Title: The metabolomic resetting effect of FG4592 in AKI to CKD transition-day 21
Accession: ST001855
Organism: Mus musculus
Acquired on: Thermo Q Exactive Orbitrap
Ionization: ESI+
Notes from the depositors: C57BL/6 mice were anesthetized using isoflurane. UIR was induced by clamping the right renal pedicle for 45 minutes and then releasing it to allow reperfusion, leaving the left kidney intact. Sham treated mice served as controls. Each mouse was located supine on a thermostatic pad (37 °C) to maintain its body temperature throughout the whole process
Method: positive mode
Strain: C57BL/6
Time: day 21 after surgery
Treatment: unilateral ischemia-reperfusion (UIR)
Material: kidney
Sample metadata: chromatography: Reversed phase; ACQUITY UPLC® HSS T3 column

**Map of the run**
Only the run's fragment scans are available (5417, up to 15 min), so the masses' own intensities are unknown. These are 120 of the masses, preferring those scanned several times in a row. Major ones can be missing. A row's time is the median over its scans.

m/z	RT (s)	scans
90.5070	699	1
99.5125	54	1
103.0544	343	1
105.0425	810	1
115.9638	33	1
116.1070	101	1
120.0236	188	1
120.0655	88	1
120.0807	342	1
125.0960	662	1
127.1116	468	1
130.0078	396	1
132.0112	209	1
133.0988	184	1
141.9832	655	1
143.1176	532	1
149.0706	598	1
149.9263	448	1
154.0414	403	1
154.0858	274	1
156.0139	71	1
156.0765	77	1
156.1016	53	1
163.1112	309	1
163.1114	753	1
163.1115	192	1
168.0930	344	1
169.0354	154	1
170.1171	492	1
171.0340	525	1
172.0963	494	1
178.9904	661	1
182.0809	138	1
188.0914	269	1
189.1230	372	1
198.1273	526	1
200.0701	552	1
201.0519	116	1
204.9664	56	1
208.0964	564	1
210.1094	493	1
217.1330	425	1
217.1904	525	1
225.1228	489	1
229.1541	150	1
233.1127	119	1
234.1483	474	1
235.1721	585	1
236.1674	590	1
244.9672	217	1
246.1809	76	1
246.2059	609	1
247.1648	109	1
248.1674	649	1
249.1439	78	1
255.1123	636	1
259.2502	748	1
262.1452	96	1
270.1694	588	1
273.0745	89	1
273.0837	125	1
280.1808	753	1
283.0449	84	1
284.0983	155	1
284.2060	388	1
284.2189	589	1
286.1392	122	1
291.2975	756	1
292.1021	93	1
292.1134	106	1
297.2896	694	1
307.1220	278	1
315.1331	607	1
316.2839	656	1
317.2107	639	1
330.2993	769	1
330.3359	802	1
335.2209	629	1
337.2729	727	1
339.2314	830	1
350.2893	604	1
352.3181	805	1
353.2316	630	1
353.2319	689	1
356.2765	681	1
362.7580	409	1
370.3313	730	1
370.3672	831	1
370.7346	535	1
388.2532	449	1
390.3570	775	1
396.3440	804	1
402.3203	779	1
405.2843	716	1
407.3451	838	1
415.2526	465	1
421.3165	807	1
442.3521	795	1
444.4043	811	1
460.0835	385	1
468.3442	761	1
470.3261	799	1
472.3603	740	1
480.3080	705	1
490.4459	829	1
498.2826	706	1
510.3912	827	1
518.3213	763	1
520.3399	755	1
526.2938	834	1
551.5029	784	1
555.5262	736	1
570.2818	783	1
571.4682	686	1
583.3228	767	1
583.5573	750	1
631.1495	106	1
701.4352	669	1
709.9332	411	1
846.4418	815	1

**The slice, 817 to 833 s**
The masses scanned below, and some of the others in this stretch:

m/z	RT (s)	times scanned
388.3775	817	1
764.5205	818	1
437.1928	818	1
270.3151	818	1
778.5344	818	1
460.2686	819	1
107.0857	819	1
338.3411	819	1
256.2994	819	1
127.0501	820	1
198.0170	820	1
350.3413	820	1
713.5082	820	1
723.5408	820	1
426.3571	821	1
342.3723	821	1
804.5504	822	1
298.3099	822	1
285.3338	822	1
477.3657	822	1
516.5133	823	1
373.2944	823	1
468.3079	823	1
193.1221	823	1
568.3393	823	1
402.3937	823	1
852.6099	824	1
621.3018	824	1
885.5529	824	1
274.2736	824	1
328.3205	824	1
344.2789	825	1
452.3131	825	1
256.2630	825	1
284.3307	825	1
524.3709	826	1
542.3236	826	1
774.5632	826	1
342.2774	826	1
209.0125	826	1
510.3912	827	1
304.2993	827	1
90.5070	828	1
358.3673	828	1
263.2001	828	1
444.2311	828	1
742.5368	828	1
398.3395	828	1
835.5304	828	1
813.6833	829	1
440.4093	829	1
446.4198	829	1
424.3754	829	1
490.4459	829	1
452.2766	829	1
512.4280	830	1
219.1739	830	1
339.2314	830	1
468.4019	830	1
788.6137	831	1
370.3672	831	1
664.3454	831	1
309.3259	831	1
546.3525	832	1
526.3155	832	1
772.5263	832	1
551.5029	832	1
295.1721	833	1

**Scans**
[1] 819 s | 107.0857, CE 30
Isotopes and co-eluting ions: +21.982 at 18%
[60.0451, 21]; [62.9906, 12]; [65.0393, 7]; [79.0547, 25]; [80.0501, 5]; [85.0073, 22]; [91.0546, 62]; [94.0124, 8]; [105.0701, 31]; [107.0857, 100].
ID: Composition C8H11+; not identified further.
Peaks: m/z 65.0393 C5H5+; m/z 79.0547 C6H7+; m/z 91.0546 C7H7+; m/z 107.0857 C8H11+ (precursor)

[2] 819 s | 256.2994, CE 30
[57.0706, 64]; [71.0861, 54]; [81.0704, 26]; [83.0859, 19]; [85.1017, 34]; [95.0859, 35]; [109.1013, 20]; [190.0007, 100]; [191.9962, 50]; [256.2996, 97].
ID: Best ion formula, uncertain: C17H38N+. The spectrum may be mixed.

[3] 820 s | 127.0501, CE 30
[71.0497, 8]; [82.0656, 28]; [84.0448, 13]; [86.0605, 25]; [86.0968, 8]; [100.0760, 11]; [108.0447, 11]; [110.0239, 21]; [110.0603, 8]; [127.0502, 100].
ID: Ion C5H7N2O2+, likely [M+H]+ of C5H6N2O2; structure open.

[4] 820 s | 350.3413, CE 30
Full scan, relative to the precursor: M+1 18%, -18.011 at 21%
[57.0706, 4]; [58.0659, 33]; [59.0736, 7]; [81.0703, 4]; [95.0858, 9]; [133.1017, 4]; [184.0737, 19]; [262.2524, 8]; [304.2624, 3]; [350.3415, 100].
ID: By mass alone: 133.1017 C10H13+, 95.0858 C7H11+, 81.0703 C6H9+, 58.0659 C3H8N+, 57.0706 C4H9+.

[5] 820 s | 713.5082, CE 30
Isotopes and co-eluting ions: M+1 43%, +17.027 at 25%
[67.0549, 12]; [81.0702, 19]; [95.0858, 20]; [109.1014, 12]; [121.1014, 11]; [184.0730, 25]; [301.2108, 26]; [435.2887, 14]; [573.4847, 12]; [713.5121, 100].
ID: By mass alone: 121.1014 C9H13+, 109.1014 C8H13+, 95.0858 C7H11+, 81.0702 C6H9+, 67.0549 C5H7+.

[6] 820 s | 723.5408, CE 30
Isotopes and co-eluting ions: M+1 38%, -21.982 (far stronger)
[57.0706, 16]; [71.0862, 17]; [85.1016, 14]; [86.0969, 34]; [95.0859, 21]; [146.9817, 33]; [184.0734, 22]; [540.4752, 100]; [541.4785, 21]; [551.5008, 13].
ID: Ion C39H77N2NaO6P+, likely [M+Na]+ of C39H77N2O6P; structure open.
Peaks: m/z 57.0706 C4H9+; m/z 71.0862 C5H11+; m/z 85.1016 C6H13+; m/z 86.0969 C5H12N+; m/z 95.0859 C7H11+; m/z 146.9817 C2H5NaO4P+; m/z 540.4752 C34H63NNaO2+

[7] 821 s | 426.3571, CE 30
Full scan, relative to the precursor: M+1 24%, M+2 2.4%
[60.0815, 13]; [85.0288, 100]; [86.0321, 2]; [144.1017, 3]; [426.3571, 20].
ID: Composition C25H48NO4+; not identified further.
Peaks: m/z 60.0815 C3H10N+; m/z 85.0288 C4H5O2+; m/z 426.3571 C25H48NO4+ (precursor)

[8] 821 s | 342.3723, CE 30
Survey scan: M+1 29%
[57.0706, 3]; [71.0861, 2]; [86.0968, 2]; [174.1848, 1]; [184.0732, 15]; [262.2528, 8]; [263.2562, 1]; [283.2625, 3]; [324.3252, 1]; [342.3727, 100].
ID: By mass alone: 86.0968 C5H12N+, 71.0861 C5H11+.

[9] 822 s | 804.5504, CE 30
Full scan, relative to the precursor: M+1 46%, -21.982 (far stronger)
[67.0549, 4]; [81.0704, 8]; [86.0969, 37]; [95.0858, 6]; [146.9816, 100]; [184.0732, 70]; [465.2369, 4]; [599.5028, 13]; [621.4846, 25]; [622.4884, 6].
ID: Ion C44H80NNaO8P+, likely [M+Na]+ of C44H80NO8P; structure open.
Peaks: m/z 67.0549 C5H7+; m/z 81.0704 C6H9+; m/z 86.0969 C5H12N+; m/z 95.0858 C7H11+; m/z 146.9816 C2H5NaO4P+

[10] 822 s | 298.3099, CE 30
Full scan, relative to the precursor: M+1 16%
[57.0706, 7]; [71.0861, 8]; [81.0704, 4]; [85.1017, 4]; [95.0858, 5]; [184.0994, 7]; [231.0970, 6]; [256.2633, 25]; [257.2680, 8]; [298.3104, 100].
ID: Ion C19H40NO+, likely [M+H]+ of C19H39NO; structure open.
Peaks: m/z 57.0706 C4H9+; m/z 71.0861 C5H11+; m/z 81.0704 C6H9+; m/z 85.1017 C6H13+; m/z 95.0858 C7H11+; m/z 256.2633 C16H34NO+; m/z 298.3104 C19H40NO+ (precursor)

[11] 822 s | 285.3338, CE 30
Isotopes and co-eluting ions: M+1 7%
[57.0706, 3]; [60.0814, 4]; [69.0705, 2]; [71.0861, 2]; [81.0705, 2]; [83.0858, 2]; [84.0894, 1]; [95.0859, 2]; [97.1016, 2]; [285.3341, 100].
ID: By mass alone: 83.0858 C6H11+, 81.0705 C6H9+, 71.0861 C5H11+, 69.0705 C5H9+, 60.0814 C3H10N+, 57.0706 C4H9+.

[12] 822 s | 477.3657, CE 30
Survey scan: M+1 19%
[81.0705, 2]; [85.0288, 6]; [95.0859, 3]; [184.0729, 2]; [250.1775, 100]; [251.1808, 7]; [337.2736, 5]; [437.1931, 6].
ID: Tentative formulas, best first: C23H49N4O6+ 0.34. By mass alone: 85.0288 C4H5O2+.

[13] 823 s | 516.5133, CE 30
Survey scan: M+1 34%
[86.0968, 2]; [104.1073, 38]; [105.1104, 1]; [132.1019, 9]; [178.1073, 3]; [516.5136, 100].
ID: Tentative formulas, best first: C35H66NO+ 0.74. Assuming C35H66NO+: fragments: 104.1073 C5H14NO+, 86.0968 C5H12N+.

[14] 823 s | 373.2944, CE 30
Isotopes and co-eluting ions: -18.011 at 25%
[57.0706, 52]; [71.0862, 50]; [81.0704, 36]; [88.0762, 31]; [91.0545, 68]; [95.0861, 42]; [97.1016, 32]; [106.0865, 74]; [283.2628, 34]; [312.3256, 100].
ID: Ion C21H41O5+, likely [M+H]+ of C21H40O5; structure open. A better scan would help confirm this.
Peaks: m/z 57.0706 C4H9+; m/z 71.0862 C5H11+; m/z 81.0704 C6H9+; m/z 91.0545 C7H7+; m/z 95.0861 C7H11+; m/z 97.1016 C7H13+; m/z 283.2628 C18H35O2+

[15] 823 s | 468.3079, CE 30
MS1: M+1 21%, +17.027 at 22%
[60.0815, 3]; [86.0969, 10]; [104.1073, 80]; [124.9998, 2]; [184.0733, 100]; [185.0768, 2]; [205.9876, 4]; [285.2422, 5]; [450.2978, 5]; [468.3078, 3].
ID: [M+H]+ of LPC 14:0, C22H46NO7P (rule-based lipid annotation).
Peaks: m/z 86.0969 C5H12N+; m/z 104.1073 C5H14NO+; m/z 184.0733 C5H15NO4P+; m/z 285.2422 C17H33O3+; m/z 450.2978 C22H45NO6P+; m/z 468.3078 C22H47NO7P+ (precursor)

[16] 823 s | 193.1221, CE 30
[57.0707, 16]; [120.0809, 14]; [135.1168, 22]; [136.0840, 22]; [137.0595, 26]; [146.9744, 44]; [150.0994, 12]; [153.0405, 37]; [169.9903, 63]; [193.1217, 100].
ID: Neutral losses: C4H8 to 137.0595. By mass alone: 135.1168 C10H15+, 120.0809 C8H10N+. Often a marker: 120.0809 (phenylalanine immonium); isomers are possible. The spectrum may be mixed.

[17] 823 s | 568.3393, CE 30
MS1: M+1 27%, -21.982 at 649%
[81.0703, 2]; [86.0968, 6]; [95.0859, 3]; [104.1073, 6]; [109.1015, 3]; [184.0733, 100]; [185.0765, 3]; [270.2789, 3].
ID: Probably LPC 22:6, C30H50NO7P, as [M+H]+.
Peaks: m/z 86.0968 C5H12N+; m/z 104.1073 C5H14NO+; m/z 184.0733 C5H15NO4P+

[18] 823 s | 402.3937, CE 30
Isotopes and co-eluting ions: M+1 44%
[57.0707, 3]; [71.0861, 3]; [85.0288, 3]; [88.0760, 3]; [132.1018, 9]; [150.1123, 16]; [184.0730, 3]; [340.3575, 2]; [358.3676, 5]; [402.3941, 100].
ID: Tentatively tris(2-hydroxyethyl)-octadecylazanium, CCCCCCCCCCCCCCCCCC[N+](CCO)(CCO)CCO or a related isomer (C24H52NO3, [M]+).
Peaks: m/z 57.0707 C4H9+; m/z 71.0861 C5H11+; m/z 85.0288 C4H5O2+; m/z 88.0760 C4H10NO+; m/z 132.1018 C6H14NO2+; m/z 150.1123 C6H16NO3+; m/z 340.3575 C22H46NO+; m/z 358.3676 C22H48NO2+; m/z 402.3941 C24H52NO3+ (precursor)
Structure candidates for C24H52NO3 [M]+, most likely first: 35% tris(2-hydroxyethyl)-octadecylazanium, CCCCCCCCCCCCCCCCCC[N+](CCO)(CCO)CCO; 65% something else

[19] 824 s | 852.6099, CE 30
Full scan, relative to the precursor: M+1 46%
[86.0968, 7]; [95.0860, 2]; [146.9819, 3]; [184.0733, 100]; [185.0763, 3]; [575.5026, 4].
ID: Probably PC 40:5;O, C48H86NO9P, as [M+H]+.
Peaks: m/z 86.0968 C5H12N+; m/z 184.0733 C5H15NO4P+

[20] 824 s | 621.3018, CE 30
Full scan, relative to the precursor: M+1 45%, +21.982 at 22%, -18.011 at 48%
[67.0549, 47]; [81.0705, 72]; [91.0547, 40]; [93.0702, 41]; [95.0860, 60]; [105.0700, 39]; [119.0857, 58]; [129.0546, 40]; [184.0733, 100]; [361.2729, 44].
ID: By mass alone: 129.0546 C6H9O3+, 119.0857 C9H11+, 105.0700 C8H9+, 95.0860 C7H11+, 93.0702 C7H9+, 91.0547 C7H7+, 81.0705 C6H9+, 67.0549 C5H7+. Often a marker: 91.0547 (benzyl or tropylium); isomers are possible.

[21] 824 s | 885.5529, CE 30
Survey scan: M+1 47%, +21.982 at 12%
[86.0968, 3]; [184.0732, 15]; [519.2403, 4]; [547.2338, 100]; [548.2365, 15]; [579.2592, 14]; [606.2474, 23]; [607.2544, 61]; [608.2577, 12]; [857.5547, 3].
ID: Tentatively Pheophytin-b, C=Cc1c(C)c2cc3nc(c4c5[nH]c(cc6nc(cc1[nH]2)C(C=O)=C6CC)c(C)c5C(=O)C4C(=O)OC)C(CCC(=O)OCC=C(C)CCCC(C)CCCC(C)CCCC(C)C)C3C or a related isomer (C55H72N4O6, [M+H]+).
Peaks: m/z 519.2403 C32H31N4O3+; m/z 547.2338 C33H31N4O4+; m/z 579.2592 C34H35N4O5+; m/z 606.2474 C35H34N4O6+•; m/z 607.2544 C35H35N4O6+

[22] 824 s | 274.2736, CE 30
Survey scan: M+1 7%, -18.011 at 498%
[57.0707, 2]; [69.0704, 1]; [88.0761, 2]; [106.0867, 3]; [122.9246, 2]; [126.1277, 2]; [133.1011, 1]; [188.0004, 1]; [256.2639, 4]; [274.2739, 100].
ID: Composition C16H36NO2+; not identified further.
Peaks: m/z 57.0707 C4H9+; m/z 69.0704 C5H9+; m/z 256.2639 C16H34NO+; m/z 274.2739 C16H36NO2+ (precursor)

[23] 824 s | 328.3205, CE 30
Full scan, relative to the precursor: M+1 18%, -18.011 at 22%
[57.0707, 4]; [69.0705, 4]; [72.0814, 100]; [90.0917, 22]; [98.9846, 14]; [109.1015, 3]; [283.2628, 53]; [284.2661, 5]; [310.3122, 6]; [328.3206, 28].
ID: Ion C20H42NO2+, likely [M+H]+ of C20H41NO2; structure open.
Peaks: m/z 57.0707 C4H9+; m/z 72.0814 C4H10N+; m/z 90.0917 C4H12NO+; m/z 283.2628 C18H35O2+; m/z 310.3122 C20H40NO+; m/z 328.3206 C20H42NO2+ (precursor)
Structure candidates for C20H41NO2 [M+H]+, most likely first: 15% 2-(dimethylamino)ethyl hexadecanoate, CCCCCCCCCCCCCCCC(=O)OCCN(C)C; 7% 1-(dimethylamino)ethyl hexadecanoate, CCCCCCCCCCCCCCCC(=O)OC(C)N(C)C; 78% something else

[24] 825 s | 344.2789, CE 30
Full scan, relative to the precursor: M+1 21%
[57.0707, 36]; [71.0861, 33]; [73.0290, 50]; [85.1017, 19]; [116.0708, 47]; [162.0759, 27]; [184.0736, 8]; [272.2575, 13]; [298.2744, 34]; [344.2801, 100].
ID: Best ion formula, uncertain: C19H38NO4+.
Peaks: m/z 57.0707 C4H9+; m/z 71.0861 C5H11+; m/z 73.0290 C3H5O2+; m/z 85.1017 C6H13+; m/z 116.0708 C5H10NO2+; m/z 162.0759 C6H12NO4+; m/z 298.2744 C18H36NO2+; m/z 344.2801 C19H38NO4+ (precursor)

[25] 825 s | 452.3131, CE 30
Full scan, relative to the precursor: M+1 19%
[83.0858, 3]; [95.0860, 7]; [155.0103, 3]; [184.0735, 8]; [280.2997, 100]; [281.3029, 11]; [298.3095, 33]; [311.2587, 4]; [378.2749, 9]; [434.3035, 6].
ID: Tentatively the lipid LPE O-17:1 (C22H46NO6P, [M+H]+).
Peaks: m/z 95.0860 C7H11+; m/z 184.0735 C5H15NO4P+; m/z 280.2997 C19H38N+; m/z 434.3035 C22H45NO5P+

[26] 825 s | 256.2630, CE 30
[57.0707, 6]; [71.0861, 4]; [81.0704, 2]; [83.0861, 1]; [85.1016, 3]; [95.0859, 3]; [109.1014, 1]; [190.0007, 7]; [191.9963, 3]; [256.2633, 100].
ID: Composition C16H34NO+; not identified further. The spectrum may be mixed.
Peaks: m/z 57.0707 C4H9+; m/z 71.0861 C5H11+; m/z 81.0704 C6H9+; m/z 83.0861 C6H11+; m/z 85.1016 C6H13+; m/z 95.0859 C7H11+; m/z 109.1014 C8H13+; m/z 256.2633 C16H34NO+ (precursor)

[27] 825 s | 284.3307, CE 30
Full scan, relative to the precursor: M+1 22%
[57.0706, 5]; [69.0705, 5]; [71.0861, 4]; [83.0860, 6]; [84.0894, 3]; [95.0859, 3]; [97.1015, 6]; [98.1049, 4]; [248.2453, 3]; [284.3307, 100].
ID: Best ion formula, uncertain: C19H42N+.

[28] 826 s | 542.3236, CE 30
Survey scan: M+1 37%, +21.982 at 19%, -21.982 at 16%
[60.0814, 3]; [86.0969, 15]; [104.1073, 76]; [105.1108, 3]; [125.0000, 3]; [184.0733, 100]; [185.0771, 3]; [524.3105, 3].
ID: lysophosphatidylcholine; LPC 20:5; C28H48NO7P; [M+H]+.
Peaks: m/z 86.0969 C5H12N+; m/z 104.1073 C5H14NO+; m/z 184.0733 C5H15NO4P+

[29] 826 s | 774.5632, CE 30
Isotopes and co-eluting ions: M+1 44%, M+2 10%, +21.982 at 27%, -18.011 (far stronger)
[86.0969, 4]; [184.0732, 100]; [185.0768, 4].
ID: Ion C42H81NO9P+, likely [M+H]+ of C42H80NO9P; structure open. Class: Glycerophospholipids.
Peaks: m/z 86.0969 C5H12N+; m/z 184.0732 C5H15NO4P+

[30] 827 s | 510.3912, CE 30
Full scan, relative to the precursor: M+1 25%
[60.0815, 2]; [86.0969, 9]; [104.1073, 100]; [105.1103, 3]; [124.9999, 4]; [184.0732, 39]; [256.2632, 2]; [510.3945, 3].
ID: [M+H]+ of LPC O-18:0, C26H56NO6P; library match, given at the level the spectrum supports.
Peaks: m/z 60.0815 C3H10N+; m/z 86.0969 C5H12N+; m/z 104.1073 C5H14NO+; m/z 124.9999 C2H6O4P+; m/z 184.0732 C5H15NO4P+; m/z 510.3945 C26H57NO6P+ (precursor)

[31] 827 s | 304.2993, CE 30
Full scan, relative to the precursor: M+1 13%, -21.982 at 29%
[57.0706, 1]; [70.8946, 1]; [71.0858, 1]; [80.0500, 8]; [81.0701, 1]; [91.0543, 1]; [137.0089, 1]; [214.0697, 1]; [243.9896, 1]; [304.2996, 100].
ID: Cetylpyridinium, CCCCCCCCCCCCCCCC[n+]1ccccc1 or a close isomer (C21H38N, [M]+).
Peaks: m/z 57.0706 C4H9+; m/z 71.0858 C5H11+; m/z 80.0500 C5H6N+; m/z 81.0701 C6H9+; m/z 91.0543 C7H7+; m/z 304.2996 C21H38N+ (precursor)

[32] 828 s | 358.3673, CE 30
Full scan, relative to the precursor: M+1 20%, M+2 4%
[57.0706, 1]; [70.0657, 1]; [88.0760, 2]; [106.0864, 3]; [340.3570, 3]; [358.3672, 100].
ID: Composition C22H48NO2+; not identified further.
Peaks: m/z 57.0706 C4H9+; m/z 340.3570 C22H46NO+; m/z 358.3672 C22H48NO2+ (precursor)

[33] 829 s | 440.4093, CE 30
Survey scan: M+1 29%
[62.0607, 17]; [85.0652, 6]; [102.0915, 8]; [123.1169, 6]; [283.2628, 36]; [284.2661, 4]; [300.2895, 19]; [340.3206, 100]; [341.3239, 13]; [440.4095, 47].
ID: Ion C27H54NO3+, likely [M+H]+ of C27H53NO3; structure open. Class: Fatty Acyls.
Peaks: m/z 62.0607 C2H8NO+; m/z 85.0652 C5H9O+; m/z 102.0915 C5H12NO+; m/z 123.1169 C9H15+; m/z 283.2628 C18H35O2+; m/z 300.2895 C18H38NO2+; m/z 340.3206 C21H42NO2+; m/z 440.4095 C27H54NO3+ (precursor)
Structure candidates for C27H53NO3 [M+H]+, most likely first: 20% CCCCCCCCCCCCCCCC(=O)OCCN1C(C)(C)CC(O)CC1(C)C (in silico); 80% something else

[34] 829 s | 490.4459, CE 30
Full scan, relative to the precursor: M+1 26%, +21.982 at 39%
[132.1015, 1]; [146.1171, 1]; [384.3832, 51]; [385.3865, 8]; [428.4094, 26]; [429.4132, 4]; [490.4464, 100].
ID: Best ion formula, uncertain: C28H60NO5+.
Peaks: m/z 384.3832 C24H50NO2+; m/z 428.4094 C26H54NO3+; m/z 490.4464 C28H60NO5+ (precursor)

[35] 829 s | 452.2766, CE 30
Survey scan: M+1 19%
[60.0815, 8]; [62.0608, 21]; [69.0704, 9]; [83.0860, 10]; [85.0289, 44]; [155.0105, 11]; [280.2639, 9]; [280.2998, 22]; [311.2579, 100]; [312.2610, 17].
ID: Level 3: LPE 16:1 | C21H42NO7P | [M+H]+. The chain is known only by its carbons and double bonds.
Peaks: m/z 62.0608 C2H8NO+; m/z 69.0704 C5H9+; m/z 83.0860 C6H11+; m/z 85.0289 C4H5O2+; m/z 155.0105 C3H8O5P+; m/z 280.2639 C18H34NO+; m/z 280.2998 C19H38N+; m/z 311.2579 C19H35O3+

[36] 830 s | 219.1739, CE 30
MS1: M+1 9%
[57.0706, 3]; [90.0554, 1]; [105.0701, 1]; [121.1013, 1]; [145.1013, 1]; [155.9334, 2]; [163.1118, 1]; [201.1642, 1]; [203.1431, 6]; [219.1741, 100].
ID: Composition C15H23O+; not identified further.
Peaks: m/z 57.0706 C4H9+; m/z 105.0701 C8H9+; m/z 121.1013 C9H13+; m/z 145.1013 C11H13+; m/z 163.1118 C11H15O+; m/z 201.1642 C15H21+; m/z 203.1431 C14H19O+; m/z 219.1741 C15H23O+ (precursor)

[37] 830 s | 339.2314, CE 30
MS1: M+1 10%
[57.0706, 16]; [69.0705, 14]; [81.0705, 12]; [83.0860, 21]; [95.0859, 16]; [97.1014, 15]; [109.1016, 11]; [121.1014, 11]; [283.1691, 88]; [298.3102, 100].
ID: Neutral losses: C4H8 to 283.1691. By mass alone: 121.1014 C9H13+, 109.1016 C8H13+, 97.1014 C7H13+, 95.0859 C7H11+, 83.0860 C6H11+, 81.0705 C6H9+, 69.0705 C5H9+, 57.0706 C4H9+.

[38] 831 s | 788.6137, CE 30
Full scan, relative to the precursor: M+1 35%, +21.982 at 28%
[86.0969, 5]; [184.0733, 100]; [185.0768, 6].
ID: Fragments are those of a phosphatidylcholine. Mass fits PC 36:1, C44H86NO8P, as [M+H]+. Sum composition; the individual chains are not resolved.
Peaks: m/z 86.0969 C5H12N+; m/z 184.0733 C5H15NO4P+

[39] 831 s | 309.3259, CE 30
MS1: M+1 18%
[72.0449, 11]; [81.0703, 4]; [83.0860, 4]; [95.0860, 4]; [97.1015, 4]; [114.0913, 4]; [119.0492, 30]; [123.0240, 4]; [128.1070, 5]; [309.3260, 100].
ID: By mass alone: 97.1015 C7H13+, 95.0860 C7H11+, 83.0860 C6H11+, 81.0703 C6H9+, 72.0449 C3H6NO+.

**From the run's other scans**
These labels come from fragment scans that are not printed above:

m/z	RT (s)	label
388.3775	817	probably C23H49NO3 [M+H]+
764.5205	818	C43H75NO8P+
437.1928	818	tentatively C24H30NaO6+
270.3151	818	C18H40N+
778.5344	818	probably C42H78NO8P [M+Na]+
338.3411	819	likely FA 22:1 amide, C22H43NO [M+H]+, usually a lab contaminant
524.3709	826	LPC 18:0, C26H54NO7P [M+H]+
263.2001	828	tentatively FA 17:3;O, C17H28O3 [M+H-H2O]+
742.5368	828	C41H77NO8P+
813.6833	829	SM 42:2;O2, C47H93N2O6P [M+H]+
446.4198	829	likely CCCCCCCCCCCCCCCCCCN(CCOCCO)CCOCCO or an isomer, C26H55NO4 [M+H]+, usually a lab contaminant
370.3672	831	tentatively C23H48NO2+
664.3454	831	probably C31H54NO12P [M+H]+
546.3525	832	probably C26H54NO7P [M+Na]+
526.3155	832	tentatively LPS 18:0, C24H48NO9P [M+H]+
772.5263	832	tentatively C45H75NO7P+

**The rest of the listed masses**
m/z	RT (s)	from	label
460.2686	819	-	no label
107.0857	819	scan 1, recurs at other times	C8H11+ (perhaps background, or a peak's tail)
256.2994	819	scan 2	tentatively C17H38N+ (the spectrum may be mixed)
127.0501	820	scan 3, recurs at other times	probably C5H6N2O2 [M+H]+ (perhaps background, or a peak's tail)
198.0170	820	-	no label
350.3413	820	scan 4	no label
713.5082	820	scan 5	no label
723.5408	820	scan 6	probably C39H77N2O6P [M+Na]+
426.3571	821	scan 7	C25H48NO4+
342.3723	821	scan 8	no label
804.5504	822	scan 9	probably C44H80NO8P [M+Na]+
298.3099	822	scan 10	probably C19H39NO [M+H]+
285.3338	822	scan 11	no label
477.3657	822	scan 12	no label
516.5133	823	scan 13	no label
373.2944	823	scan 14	probably C21H40O5 [M+H]+
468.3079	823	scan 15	LPC 14:0, C22H46NO7P [M+H]+
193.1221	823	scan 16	no label
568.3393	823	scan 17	likely LPC 22:6, C30H50NO7P [M+H]+
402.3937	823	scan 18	tentatively tris(2-hydroxyethyl)-octadecylazanium or an isomer, C24H52NO3 [M]+, usually a lab contaminant
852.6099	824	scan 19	likely PC 40:5;O, C48H86NO9P [M+H]+
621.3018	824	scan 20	no label
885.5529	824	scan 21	tentatively Pheophytin-b or an isomer, C55H72N4O6 [M+H]+
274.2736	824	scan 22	C16H36NO2+
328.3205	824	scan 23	probably C20H41NO2 [M+H]+
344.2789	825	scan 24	tentatively C19H38NO4+
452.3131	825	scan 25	tentatively LPE O-17:1, C22H46NO6P [M+H]+
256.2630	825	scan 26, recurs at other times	C16H34NO+ (the spectrum may be mixed) (perhaps background, or a peak's tail)
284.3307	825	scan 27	tentatively C19H42N+
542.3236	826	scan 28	LPC 20:5, C28H48NO7P [M+H]+
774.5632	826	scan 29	probably C42H80NO9P [M+H]+
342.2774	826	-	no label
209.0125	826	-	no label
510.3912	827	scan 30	putatively LPC O-18:0, C26H56NO6P [M+H]+
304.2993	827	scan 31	Cetylpyridinium or an isomer, C21H38N [M]+, usually a lab contaminant
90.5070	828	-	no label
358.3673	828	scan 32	C22H48NO2+
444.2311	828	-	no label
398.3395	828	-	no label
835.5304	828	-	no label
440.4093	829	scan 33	probably C27H53NO3 [M+H]+
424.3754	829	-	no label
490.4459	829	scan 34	tentatively C28H60NO5+
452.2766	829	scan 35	LPE 16:1, C21H42NO7P [M+H]+
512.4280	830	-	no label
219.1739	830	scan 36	C15H23O+
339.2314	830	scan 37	no label
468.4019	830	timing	probably [M+Na]+ of the molecule that gives 446.4198 (likely CCCCCCCCCCCCCCCCCCN(CCOCCO)CCOCCO or an isomer), usually a lab contaminant
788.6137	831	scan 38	PC 36:1, C44H86NO8P [M+H]+
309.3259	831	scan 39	no label
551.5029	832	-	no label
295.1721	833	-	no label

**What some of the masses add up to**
- At 829 s, 2 masses probably come from one molecule, likely CCCCCCCCCCCCCCCCCCN(CCOCCO)CCOCCO or an isomer (C26H55NO4), usually a lab contaminant: 446.4198 [M+H]+ and 468.4019 [M+Na]+.